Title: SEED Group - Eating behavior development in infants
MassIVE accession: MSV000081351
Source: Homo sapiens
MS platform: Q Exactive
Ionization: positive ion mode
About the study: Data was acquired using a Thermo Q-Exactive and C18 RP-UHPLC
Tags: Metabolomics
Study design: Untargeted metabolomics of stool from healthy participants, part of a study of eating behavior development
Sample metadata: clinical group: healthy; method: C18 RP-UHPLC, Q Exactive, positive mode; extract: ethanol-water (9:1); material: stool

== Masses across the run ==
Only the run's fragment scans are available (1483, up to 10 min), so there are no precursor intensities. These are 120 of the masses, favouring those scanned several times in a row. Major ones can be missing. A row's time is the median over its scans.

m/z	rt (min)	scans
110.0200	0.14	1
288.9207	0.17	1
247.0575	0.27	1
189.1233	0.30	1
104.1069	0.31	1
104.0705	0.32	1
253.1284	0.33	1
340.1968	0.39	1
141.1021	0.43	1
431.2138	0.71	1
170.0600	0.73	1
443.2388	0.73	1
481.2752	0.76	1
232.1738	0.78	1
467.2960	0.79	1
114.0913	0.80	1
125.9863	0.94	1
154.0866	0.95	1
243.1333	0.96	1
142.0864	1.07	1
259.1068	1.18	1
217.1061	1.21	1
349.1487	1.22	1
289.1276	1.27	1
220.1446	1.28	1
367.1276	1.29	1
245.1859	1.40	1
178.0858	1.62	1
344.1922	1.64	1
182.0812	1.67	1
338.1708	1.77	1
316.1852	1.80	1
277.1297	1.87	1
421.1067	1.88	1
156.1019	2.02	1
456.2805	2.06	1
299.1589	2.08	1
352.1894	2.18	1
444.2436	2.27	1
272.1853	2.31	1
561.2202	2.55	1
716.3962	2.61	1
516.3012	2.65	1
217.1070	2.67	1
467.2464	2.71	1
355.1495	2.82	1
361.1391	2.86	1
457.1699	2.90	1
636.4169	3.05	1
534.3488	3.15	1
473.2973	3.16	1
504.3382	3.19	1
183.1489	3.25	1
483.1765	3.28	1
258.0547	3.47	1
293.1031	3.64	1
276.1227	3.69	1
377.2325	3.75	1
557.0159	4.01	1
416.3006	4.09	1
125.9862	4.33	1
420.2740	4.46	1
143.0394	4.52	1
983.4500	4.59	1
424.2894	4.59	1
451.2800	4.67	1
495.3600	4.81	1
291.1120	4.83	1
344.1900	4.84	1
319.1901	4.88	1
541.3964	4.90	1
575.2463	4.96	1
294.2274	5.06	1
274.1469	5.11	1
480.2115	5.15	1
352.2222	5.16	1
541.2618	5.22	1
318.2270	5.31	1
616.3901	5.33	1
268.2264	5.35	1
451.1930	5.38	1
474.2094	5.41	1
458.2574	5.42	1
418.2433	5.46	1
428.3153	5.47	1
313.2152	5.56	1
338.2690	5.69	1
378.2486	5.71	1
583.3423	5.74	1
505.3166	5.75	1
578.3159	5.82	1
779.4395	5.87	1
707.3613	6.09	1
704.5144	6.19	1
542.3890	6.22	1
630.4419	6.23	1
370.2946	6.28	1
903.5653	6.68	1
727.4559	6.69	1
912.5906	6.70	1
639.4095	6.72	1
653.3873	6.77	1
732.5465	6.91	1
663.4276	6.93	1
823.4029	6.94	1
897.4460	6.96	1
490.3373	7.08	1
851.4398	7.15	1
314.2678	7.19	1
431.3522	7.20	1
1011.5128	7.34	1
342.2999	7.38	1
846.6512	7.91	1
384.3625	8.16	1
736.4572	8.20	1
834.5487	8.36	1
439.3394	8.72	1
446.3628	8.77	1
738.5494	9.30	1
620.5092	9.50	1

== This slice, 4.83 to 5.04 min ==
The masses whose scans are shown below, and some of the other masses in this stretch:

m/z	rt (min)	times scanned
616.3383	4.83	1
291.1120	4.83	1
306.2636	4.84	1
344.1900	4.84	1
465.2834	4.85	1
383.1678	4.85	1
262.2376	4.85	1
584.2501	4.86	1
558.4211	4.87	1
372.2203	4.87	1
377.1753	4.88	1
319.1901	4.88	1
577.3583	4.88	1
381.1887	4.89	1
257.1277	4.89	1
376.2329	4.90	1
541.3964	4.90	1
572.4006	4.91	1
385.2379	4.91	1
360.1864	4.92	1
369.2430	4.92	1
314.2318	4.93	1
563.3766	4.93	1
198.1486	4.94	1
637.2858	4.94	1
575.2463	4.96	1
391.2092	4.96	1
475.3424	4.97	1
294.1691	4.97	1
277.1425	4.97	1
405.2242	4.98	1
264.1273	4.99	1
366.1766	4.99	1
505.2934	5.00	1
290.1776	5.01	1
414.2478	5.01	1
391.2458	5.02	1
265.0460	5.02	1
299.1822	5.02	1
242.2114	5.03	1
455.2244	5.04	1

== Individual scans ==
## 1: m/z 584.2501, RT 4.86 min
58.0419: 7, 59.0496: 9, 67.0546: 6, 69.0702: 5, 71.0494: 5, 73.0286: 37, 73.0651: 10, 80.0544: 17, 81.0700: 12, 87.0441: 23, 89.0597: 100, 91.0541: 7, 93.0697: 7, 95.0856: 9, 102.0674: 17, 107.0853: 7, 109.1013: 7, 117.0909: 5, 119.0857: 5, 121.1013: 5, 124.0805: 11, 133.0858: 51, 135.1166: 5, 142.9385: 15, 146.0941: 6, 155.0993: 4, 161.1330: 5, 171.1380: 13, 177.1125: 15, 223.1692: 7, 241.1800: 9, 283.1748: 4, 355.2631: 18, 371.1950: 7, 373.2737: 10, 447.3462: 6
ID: Fragments with one fitting formula: 161.1330 C12H17+, 121.1013 C9H13+, 109.1013 C8H13+, 107.0853 C8H11+, 95.0856 C7H11+, 93.0697 C7H9+, 91.0541 C7H7+, 89.0597 C4H9O2+, 87.0441 C4H7O2+, 81.0700 C6H9+, 73.0651 C4H9O+, 73.0286 C3H5O2+, 69.0702 C5H9+, 67.0546 C5H7+, 59.0496 C3H7O+. Tentative formulas, best first: C31H38NO10+ 0.32.

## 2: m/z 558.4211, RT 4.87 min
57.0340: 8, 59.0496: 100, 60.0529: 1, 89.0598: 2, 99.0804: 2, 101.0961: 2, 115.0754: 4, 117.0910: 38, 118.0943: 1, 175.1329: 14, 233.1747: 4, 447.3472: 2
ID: PPG (9), CC(O)COC(C)COC(C)COC(C)COC(C)COC(C)COC(C)COC(C)COC(C)CO; C27H56O10, [M+NH4]+. No standard was run. Likely class: Organooxygen compounds.
Ranked candidates for C27H56O10 [M+NH4]+:
  PPG (9), CC(O)COC(C)COC(C)COC(C)COC(C)COC(C)COC(C)COC(C)COC(C)CO, p=0.97
  not listed, p=0.03
Fragment ions:
  m/z 57.0340 C3H5O+
  m/z 59.0496 C3H7O+
  m/z 115.0754 C6H11O2+
  m/z 117.0910 C6H13O2+
  m/z 175.1329 C9H19O3+
  m/z 233.1747 C12H25O4+

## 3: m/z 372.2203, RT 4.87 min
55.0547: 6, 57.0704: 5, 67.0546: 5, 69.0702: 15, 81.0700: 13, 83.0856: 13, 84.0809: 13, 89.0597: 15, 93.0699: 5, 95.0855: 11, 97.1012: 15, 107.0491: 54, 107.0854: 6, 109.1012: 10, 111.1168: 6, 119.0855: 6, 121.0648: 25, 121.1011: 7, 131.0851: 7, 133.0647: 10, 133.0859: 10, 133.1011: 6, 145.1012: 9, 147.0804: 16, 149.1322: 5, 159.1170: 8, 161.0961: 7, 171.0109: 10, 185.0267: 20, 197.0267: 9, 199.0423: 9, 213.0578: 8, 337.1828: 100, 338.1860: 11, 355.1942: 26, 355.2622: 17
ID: The ion is C19H34NO4S+.
Fragment ions:
  m/z 55.0547 C4H7+
  m/z 57.0704 C4H9+
  m/z 67.0546 C5H7+
  m/z 69.0702 C5H9+
  m/z 81.0700 C6H9+
  m/z 83.0856 C6H11+
  m/z 93.0699 C7H9+
  m/z 95.0855 C7H11+
  m/z 97.1012 C7H13+
  m/z 107.0491 C7H7O+
  m/z 107.0854 C8H11+
  m/z 109.1012 C8H13+
  m/z 111.1168 C8H15+
  m/z 119.0855 C9H11+
  m/z 121.0648 C8H9O+
  m/z 121.1011 C9H13+
  m/z 131.0851 C10H11+
  m/z 133.0647 C9H9O+
  m/z 145.1012 C11H13+
  m/z 147.0804 C10H11O+
  m/z 149.1322 C11H17+
  m/z 159.1170 C12H15+
  m/z 161.0961 C11H13O+
  m/z 171.0109 C7H7O3S+
  m/z 185.0267 C8H9O3S+
  m/z 197.0267 C9H9O3S+
  m/z 199.0423 C9H11O3S+
  m/z 213.0578 C10H13O3S+
  m/z 337.1828 C19H29O3S+ (H2O + NH3 lost)
  m/z 355.1942 C19H31O4S+ (NH3 lost)

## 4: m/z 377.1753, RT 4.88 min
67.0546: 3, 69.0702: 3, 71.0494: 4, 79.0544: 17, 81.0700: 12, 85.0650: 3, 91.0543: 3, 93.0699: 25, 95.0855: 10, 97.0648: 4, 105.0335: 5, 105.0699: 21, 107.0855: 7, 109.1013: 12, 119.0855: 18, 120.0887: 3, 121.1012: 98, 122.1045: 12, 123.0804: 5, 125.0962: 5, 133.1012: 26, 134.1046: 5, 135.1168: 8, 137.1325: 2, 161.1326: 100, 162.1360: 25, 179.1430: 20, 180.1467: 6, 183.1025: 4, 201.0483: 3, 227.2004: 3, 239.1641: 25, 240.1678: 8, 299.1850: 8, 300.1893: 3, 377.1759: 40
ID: The ion is C19H30NaO4S+. Another ion of the same compound would help confirm this.
Fragment ions:
  m/z 71.0494 C4H7O+
  m/z 79.0544 C6H7+
  m/z 81.0700 C6H9+
  m/z 93.0699 C7H9+
  m/z 95.0855 C7H11+
  m/z 105.0335 C7H5O+
  m/z 105.0699 C8H9+
  m/z 107.0855 C8H11+
  m/z 109.1013 C8H13+
  m/z 119.0855 C9H11+
  m/z 121.1012 C9H13+
  m/z 123.0804 C8H11O+
  m/z 125.0962 C8H13O+
  m/z 135.1168 C10H15+
  m/z 161.1326 C12H17+
  m/z 179.1430 C12H19O+
  m/z 239.1641 C14H23O3+
  m/z 377.1759 C19H30NaO4S+ precursor

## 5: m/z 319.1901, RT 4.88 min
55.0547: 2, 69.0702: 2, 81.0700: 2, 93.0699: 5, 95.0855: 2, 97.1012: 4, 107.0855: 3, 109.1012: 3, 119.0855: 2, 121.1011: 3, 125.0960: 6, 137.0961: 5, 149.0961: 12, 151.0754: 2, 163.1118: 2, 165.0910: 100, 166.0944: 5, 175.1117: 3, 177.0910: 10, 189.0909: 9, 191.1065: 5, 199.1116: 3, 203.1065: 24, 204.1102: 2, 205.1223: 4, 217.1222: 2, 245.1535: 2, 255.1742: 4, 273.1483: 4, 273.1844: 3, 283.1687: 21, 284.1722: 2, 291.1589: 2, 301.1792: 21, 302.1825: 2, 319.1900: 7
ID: The ion is C19H27O4+.
Fragment ions:
  m/z 93.0699 C7H9+
  m/z 97.1012 C7H13+
  m/z 125.0960 C8H13O+
  m/z 137.0961 C9H13O+
  m/z 149.0961 C10H13O+
  m/z 165.0910 C10H13O2+
  m/z 177.0910 C11H13O2+
  m/z 189.0909 C12H13O2+
  m/z 191.1065 C12H15O2+
  m/z 203.1065 C13H15O2+
  m/z 205.1223 C13H17O2+
  m/z 273.1483 C17H21O3+ (C2H6O lost)
  m/z 283.1687 C19H23O2+ (2 H2O lost)
  m/z 301.1792 C19H25O3+ (H2O lost)
  m/z 319.1900 C19H27O4+ precursor

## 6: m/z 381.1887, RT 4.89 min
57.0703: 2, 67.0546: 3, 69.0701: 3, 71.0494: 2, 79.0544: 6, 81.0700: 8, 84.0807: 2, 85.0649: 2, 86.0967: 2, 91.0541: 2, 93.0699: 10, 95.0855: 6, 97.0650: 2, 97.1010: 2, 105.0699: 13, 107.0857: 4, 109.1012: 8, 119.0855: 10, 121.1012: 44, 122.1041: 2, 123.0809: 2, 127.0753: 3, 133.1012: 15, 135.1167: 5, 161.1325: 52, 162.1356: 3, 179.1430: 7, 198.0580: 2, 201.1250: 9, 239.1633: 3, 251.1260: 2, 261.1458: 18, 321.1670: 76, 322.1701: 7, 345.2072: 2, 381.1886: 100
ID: Likely formula C18H30O7 ([M+Na]+, ion C18H30NaO7+).
Fragment ions:
  m/z 69.0701 C5H9+
  m/z 79.0544 C6H7+
  m/z 81.0700 C6H9+
  m/z 93.0699 C7H9+
  m/z 95.0855 C7H11+
  m/z 105.0699 C8H9+
  m/z 107.0857 C8H11+
  m/z 109.1012 C8H13+
  m/z 119.0855 C9H11+
  m/z 121.1012 C9H13+
  m/z 135.1167 C10H15+
  m/z 161.1325 C12H17+
  m/z 179.1430 C12H19O+
  m/z 201.1250 C12H18NaO+
  m/z 261.1458 C14H22NaO3+
  m/z 321.1670 C16H26NaO5+ (C2H4O2 lost)
  m/z 381.1886 C18H30NaO7+ precursor

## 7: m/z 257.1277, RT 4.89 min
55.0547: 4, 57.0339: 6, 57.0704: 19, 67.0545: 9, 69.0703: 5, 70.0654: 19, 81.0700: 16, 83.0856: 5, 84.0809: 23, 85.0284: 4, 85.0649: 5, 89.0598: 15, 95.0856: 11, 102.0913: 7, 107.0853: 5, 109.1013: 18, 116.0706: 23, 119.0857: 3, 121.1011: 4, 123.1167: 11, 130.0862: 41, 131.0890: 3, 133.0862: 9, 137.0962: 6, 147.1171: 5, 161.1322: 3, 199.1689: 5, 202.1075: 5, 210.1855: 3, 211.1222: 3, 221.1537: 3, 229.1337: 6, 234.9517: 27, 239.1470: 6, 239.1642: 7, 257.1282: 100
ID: Neutral losses: CO to 229.1337. Fragments with one fitting formula: 161.1322 C12H17+, 147.1171 C11H15+, 137.0962 C9H13O+, 123.1167 C9H15+, 121.1011 C9H13+, 119.0857 C9H11+, 116.0706 C5H10NO2+, 109.1013 C8H13+, 107.0853 C8H11+, 102.0913 C5H12NO+, 95.0856 C7H11+, 89.0598 C4H9O2+, 85.0649 C5H9O+, 85.0284 C4H5O2+, 84.0809 C5H10N+, 83.0856 C6H11+, 81.0700 C6H9+, 70.0654 C4H8N+, 69.0703 C5H9+, 67.0545 C5H7+, 57.0704 C4H9+, 57.0339 C3H5O+, 55.0547 C4H7+.

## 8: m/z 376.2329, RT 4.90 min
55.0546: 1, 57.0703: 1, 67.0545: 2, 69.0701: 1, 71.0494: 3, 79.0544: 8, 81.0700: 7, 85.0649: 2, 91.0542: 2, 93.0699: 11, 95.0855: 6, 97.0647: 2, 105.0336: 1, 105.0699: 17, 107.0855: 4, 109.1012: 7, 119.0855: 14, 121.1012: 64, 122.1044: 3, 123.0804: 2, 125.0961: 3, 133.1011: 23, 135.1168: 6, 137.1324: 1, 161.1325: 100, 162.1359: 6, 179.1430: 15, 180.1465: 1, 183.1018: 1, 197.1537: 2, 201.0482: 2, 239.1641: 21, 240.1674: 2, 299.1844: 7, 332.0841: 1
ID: Comes out with scan 6, and the two masses fit one molecule, C18H30O7, as [M+Na]+ there and [M+NH4]+ here. The ion is then C18H34NO7+.
Fragment ions:
  m/z 79.0544 C6H7+
  m/z 81.0700 C6H9+
  m/z 93.0699 C7H9+
  m/z 95.0855 C7H11+
  m/z 105.0699 C8H9+
  m/z 109.1012 C8H13+
  m/z 119.0855 C9H11+
  m/z 121.1012 C9H13+
  m/z 135.1168 C10H15+
  m/z 161.1325 C12H17+
  m/z 179.1430 C12H19O+
  m/z 239.1641 C14H23O3+
  m/z 299.1844 C16H27O5+ (C2H7NO2 lost)

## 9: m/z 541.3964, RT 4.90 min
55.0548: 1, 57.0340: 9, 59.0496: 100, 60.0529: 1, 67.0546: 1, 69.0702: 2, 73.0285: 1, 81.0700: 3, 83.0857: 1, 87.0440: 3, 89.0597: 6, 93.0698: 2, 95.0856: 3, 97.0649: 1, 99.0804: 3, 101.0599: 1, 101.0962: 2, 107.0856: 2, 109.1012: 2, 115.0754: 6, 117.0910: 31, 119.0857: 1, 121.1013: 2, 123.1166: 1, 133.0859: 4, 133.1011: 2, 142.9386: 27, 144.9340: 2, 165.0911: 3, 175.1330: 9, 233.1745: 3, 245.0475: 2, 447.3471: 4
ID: Elutes with scan 2, and the two masses fit one molecule, C27H56O10, as [M+NH4]+ there and [M+H]+ here. Formula C27H56O10, ion [M+H]+. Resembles PPG (9) (C(O)C(C)OCC(C)OCC(C)OCC(C)OCC(C)OCC(C)OCC(C)OCC(C)OCC(C)O) but not peak for peak; possibly an isomer.
Fragment ions:
  m/z 57.0340 C3H5O+
  m/z 59.0496 C3H7O+
  m/z 99.0804 C6H11O+
  m/z 101.0962 C6H13O+
  m/z 115.0754 C6H11O2+
  m/z 117.0910 C6H13O2+
  m/z 175.1330 C9H19O3+
  m/z 233.1745 C12H25O4+

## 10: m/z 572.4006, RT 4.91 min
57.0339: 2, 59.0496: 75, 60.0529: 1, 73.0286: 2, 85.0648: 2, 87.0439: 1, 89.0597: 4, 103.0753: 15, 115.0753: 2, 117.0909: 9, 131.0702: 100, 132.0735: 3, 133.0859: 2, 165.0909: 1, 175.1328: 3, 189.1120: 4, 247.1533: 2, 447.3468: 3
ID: Likely formula C27H54O11 ([M+NH4]+, ion C27H58NO11+).
Ranked candidates for C27H54O11 [M+NH4]+:
  CC(O)COC(C)COC(C)COC(C)COC(C)COC(C)COC(C)COC(C)COC(C)C(=O)O (in silico), p=0.10
  CC(O)COC(C)COC(C)COC(C)C(=O)OC(C)COC(C)COC(C)COC(C)COC(C)CO, p=0.08
  CC(O)COC(C)COC(C)COC(C)COC(C)COC(C)COC(C)COC(C)COCCC(=O)O, p=0.07
  not listed, p=0.75
Fragment ions:
  m/z 59.0496 C3H7O+
  m/z 103.0753 C5H11O2+
  m/z 117.0909 C6H13O2+
  m/z 131.0702 C6H11O3+
  m/z 189.1120 C9H17O4+

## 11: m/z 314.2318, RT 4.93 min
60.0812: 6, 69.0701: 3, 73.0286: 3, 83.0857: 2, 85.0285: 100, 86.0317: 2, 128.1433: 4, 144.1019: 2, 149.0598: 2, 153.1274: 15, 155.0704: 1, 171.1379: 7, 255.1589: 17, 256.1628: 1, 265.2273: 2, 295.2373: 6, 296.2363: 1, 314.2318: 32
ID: Fragments are those of a acylcarnitine. Mass fits CAR 10:1, C17H31NO4, as [M+H]+.
Fragment ions:
  m/z 60.0812 C3H10N+
  m/z 85.0285 C4H5O2+
  m/z 128.1433 C8H18N+
  m/z 153.1274 C10H17O+
  m/z 171.1379 C10H19O2+
  m/z 255.1589 C14H23O4+ (C3H9N lost)
  m/z 314.2318 C17H32NO4+ precursor

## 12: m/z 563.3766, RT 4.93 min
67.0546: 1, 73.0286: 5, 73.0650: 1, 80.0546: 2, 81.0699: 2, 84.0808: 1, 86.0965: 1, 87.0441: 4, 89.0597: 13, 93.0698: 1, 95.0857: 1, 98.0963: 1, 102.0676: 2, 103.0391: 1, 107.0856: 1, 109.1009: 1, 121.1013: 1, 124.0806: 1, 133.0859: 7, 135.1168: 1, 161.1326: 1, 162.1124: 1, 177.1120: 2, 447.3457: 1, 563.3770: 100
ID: Appears at about the same time as scan 2, and together they fit one molecule, C27H56O10, as [M+NH4]+ there and [M+Na]+ here. Likely PPG (9), CC(O)COC(C)COC(C)COC(C)COC(C)COC(C)COC(C)COC(C)COC(C)CO (C27H56O10, [M+Na]+). Likely class: Organooxygen compounds. Another ion of the same compound would help confirm this.
Fragment ions:
  m/z 67.0546 C5H7+
  m/z 73.0286 C3H5O2+
  m/z 73.0650 C4H9O+
  m/z 81.0699 C6H9+
  m/z 87.0441 C4H7O2+
  m/z 89.0597 C4H9O2+
  m/z 93.0698 C7H9+
  m/z 95.0857 C7H11+
  m/z 103.0391 C4H7O3+
  m/z 107.0856 C8H11+
  m/z 109.1009 C8H13+
  m/z 121.1013 C9H13+
  m/z 135.1168 C10H15+
  m/z 161.1326 C12H17+
  m/z 177.1120 C8H17O4+
  m/z 563.3770 C27H56NaO10+ precursor

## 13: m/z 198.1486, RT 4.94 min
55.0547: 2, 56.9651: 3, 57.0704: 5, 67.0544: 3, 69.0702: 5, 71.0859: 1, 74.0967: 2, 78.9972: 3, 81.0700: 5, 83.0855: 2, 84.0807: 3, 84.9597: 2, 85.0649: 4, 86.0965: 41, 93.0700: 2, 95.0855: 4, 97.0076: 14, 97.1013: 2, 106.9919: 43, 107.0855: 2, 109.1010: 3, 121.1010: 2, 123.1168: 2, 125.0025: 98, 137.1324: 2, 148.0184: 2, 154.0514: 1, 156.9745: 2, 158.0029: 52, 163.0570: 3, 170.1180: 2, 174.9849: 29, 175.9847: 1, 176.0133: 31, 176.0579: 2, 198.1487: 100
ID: Tentative composition C11H20NO2+. Some main peaks are unassigned, so the spectrum may be mixed.

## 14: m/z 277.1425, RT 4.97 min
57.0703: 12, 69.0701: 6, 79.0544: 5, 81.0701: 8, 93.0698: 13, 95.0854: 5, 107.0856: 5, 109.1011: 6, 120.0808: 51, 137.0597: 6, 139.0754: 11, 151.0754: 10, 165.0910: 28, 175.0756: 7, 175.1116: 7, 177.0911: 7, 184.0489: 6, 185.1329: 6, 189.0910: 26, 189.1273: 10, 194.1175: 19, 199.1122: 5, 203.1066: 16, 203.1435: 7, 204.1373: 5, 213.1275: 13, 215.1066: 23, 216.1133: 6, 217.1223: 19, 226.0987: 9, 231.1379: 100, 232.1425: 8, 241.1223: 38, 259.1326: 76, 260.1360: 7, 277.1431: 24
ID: Neutral losses: H2O to 259.1326, 2 H2O to 241.1223, CH2O2 to 231.1379, C2H4O2 to 217.1223. Fragments with one fitting formula: 120.0808 C8H10N+, 109.1011 C8H13+, 107.0856 C8H11+, 95.0854 C7H11+, 93.0698 C7H9+, 81.0701 C6H9+, 79.0544 C6H7+, 69.0701 C5H9+, 57.0703 C4H9+.

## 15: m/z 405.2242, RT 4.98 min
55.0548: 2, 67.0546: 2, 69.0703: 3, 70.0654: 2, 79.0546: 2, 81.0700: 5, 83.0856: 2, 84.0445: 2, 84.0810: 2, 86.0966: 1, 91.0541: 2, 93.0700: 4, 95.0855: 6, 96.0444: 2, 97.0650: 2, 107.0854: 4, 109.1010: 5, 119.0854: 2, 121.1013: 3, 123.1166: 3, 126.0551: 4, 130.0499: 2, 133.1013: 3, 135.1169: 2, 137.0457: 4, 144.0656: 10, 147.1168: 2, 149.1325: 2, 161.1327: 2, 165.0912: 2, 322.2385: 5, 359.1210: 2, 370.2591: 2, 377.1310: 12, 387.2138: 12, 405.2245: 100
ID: Neutral losses: H2O to 387.2138. Fragments with one fitting formula: 161.1327 C12H17+, 149.1325 C11H17+, 147.1168 C11H15+, 144.0656 C6H10NO3+, 135.1169 C10H15+, 130.0499 C5H8NO3+, 126.0551 C6H8NO2+, 123.1166 C9H15+, 121.1013 C9H13+, 119.0854 C9H11+, 109.1010 C8H13+, 107.0854 C8H11+, 97.0650 C6H9O+, 96.0444 C5H6NO+, 95.0855 C7H11+, 93.0700 C7H9+, 91.0541 C7H7+, 86.0966 C5H12N+, 84.0810 C5H10N+, 84.0445 C4H6NO+, 83.0856 C6H11+, 81.0700 C6H9+, 79.0546 C6H7+, 70.0654 C4H8N+, 69.0703 C5H9+, 67.0546 C5H7+, 55.0548 C4H7+.

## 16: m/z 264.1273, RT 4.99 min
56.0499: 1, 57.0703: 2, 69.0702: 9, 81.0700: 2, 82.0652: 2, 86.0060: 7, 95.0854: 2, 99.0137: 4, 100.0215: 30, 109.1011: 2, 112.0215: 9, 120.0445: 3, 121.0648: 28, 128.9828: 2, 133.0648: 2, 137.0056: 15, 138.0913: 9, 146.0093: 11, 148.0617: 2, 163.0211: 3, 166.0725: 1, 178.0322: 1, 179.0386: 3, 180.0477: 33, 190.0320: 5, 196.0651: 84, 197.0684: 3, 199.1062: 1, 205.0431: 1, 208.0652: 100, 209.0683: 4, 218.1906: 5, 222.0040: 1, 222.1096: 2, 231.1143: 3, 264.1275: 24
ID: Likely formula C12H17N5S ([M+H]+, ion C12H18N5S+).
Ranked candidates for C12H17N5S [M+H]+:
  CSc1nc(NCC=C(C)C)c2ncn(C)c2n1, p=0.15
  CSc1nc(NCC=C(C)C)c2n[nH]c(C)c2n1, p=0.10
  CSc1nc(NCC=C(C)C)c2c(ncn2C)n1, p=0.07
  not listed, p=0.68
Fragment ions:
  m/z 69.0702 C5H9+
  m/z 86.0060 C3H4NS+
  m/z 100.0215 C4H6NS+
  m/z 112.0215 C5H6NS+
  m/z 196.0651 C7H10N5S+ (C5H8 lost)
  m/z 208.0652 C8H10N5S+ (C4H8 lost)
  m/z 264.1275 C12H18N5S+ precursor

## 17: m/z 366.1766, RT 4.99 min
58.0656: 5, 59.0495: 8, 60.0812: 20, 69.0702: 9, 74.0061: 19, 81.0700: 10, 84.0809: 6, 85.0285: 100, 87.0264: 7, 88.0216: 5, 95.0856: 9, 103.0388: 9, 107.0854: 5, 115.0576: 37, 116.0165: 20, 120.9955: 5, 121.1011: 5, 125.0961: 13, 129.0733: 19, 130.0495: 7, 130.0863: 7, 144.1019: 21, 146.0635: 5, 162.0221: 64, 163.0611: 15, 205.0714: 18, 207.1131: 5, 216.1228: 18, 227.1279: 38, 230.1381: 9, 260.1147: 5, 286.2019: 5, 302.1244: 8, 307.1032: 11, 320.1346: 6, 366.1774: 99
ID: Neutral losses: C3H9N to 307.1032. Tentative formulas, best first: C16H32NO4S2+ 0.76. Top candidate: [M+H]+ of C16H31NO4S2. Assuming C16H32NO4S2+: assigned ions: 320.1346 C14H26NO3S2+, 307.1032 C13H23O4S2+, 302.1244 C14H24NO2S2+, 286.2019 C15H28NO4+, 260.1147 C12H22NOS2+, 230.1381 C11H20NO4+, 227.1279 C12H19O4+, 216.1228 C10H18NO4+, 205.0714 C9H17OS2+, 163.0611 C7H15S2+, 162.0221 C5H8NO3S+, 146.0635 C6H12NOS+, 144.1019 C7H14NO2+, 130.0863 C6H12NO2+, 130.0495 C5H8NO3+, 129.0733 C7H13S+, 125.0961 C8H13O+, 121.1011 C9H13+, 120.9955 C3H5O3S+, 116.0165 C4H6NOS+, 115.0576 C6H11S+, 107.0854 C8H11+, 103.0388 C4H7O3+, 95.0856 C7H11+, 88.0216 C3H6NS+, 87.0264 C4H7S+, 85.0285 C4H5O2+, 84.0809 C5H10N+, 81.0700 C6H9+, 74.0061 C2H4NS+, 69.0702 C5H9+, 60.0812 C3H10N+, 59.0495 C3H7O+, 58.0656 C3H8N+.

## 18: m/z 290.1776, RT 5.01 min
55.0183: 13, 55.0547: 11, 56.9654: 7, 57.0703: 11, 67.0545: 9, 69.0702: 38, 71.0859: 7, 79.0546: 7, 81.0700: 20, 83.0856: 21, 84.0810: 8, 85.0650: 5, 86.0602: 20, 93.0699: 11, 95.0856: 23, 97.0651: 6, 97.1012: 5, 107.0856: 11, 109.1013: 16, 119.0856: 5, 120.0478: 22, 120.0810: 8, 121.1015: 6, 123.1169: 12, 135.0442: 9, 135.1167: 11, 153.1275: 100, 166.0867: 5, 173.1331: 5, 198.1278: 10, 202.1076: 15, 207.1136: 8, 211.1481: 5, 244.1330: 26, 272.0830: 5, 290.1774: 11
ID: Likely formula C14H27NO3S ([M+H]+, ion C14H28NO3S+).
Ranked candidates for C14H27NO3S [M+H]+:
  S-(2-acetamidoethyl) 3-hydroxydecanethioate, CCCCCCCC(O)CC(=O)SCCNC(C)=O, p=0.32
  S-(2-acetamidoethyl) 5-hydroxy-4,6-dimethyloctanethioate, CCC(C)C(O)C(C)CCC(=O)SCCNC(C)=O, p=0.04
  not listed, p=0.64
Fragment ions:
  m/z 55.0183 C3H3O+
  m/z 55.0547 C4H7+
  m/z 57.0703 C4H9+
  m/z 67.0545 C5H7+
  m/z 69.0702 C5H9+
  m/z 71.0859 C5H11+
  m/z 79.0546 C6H7+
  m/z 81.0700 C6H9+
  m/z 83.0856 C6H11+
  m/z 84.0810 C5H10N+
  m/z 85.0650 C5H9O+
  m/z 86.0602 C4H8NO+
  m/z 93.0699 C7H9+
  m/z 95.0856 C7H11+
  m/z 97.0651 C6H9O+
  m/z 97.1012 C7H13+
  m/z 107.0856 C8H11+
  m/z 109.1013 C8H13+
  m/z 119.0856 C9H11+
  m/z 120.0478 C4H10NOS+
  m/z 120.0810 C8H10N+
  m/z 121.1015 C9H13+
  m/z 123.1169 C9H15+
  m/z 135.0442 C8H7O2+
  m/z 135.1167 C10H15+
  m/z 153.1275 C10H17O+
  m/z 173.1331 C13H17+
  m/z 290.1774 C14H28NO3S+ precursor

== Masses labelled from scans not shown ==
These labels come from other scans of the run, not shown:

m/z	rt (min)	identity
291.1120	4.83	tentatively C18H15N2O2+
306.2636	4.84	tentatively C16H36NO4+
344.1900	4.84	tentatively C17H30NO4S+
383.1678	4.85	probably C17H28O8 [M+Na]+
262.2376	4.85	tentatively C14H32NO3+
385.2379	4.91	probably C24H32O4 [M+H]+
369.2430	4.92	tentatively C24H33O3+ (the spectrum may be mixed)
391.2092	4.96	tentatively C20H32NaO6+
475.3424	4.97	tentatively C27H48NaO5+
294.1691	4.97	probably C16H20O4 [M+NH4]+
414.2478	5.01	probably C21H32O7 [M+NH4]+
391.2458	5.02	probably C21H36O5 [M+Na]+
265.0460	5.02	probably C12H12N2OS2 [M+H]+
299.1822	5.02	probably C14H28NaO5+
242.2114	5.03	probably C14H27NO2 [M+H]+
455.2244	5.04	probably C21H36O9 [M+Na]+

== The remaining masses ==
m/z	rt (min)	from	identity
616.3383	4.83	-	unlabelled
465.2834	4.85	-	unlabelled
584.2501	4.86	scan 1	unlabelled
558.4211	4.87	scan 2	PPG (9), C27H56O10 [M+NH4]+, usually a lab contaminant
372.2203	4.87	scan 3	C19H34NO4S+
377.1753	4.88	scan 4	probably C19H30NaO4S+
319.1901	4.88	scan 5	C19H27O4+
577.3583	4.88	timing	probably [M+Na]+ of the molecule that gives 572.4006 (C27H54O11)
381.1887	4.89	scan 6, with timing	probably [M+Na]+ of the molecule that gives 376.2329 (C18H30O7)
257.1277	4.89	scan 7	unlabelled
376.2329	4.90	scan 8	probably C18H30O7 [M+NH4]+
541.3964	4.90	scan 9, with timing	probably [M+H]+ of the molecule that gives 558.4211 (PPG (9)), usually a lab contaminant
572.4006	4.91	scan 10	probably C27H54O11 [M+NH4]+
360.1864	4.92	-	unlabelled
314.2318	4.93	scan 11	CAR 10:1, C17H31NO4 [M+H]+
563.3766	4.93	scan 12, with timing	probably [M+Na]+ of the molecule that gives 558.4211 (PPG (9)), usually a lab contaminant
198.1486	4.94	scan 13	tentatively C11H20NO2+ (the spectrum may be mixed)
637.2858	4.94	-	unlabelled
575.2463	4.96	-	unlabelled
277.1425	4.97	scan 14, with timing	probably [M+H]+ of the molecule that gives 294.1691 (C16H20O4)
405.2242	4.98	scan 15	unlabelled
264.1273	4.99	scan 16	probably C12H17N5S [M+H]+
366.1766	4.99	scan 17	unlabelled
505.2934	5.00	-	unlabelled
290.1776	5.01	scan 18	probably C14H27NO3S [M+H]+

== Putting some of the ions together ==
- At 4.87 min, 3 masses probably come from one molecule, PPG (9) (C27H56O10), usually a lab contaminant: 558.4211 [M+NH4]+, 541.3964 [M+H]+ and 563.3766 [M+Na]+.
- At 4.90 min, 2 masses probably come from one molecule, C18H30O7: 376.2329 [M+NH4]+ and 381.1887 [M+Na]+.
- At 4.91 min, 2 masses probably come from one molecule, C27H54O11: 572.4006 [M+NH4]+ and 577.3583 [M+Na]+.
- At 4.97 min, 2 masses probably come from one molecule, C16H20O4: 294.1691 [M+NH4]+ and 277.1425 [M+H]+.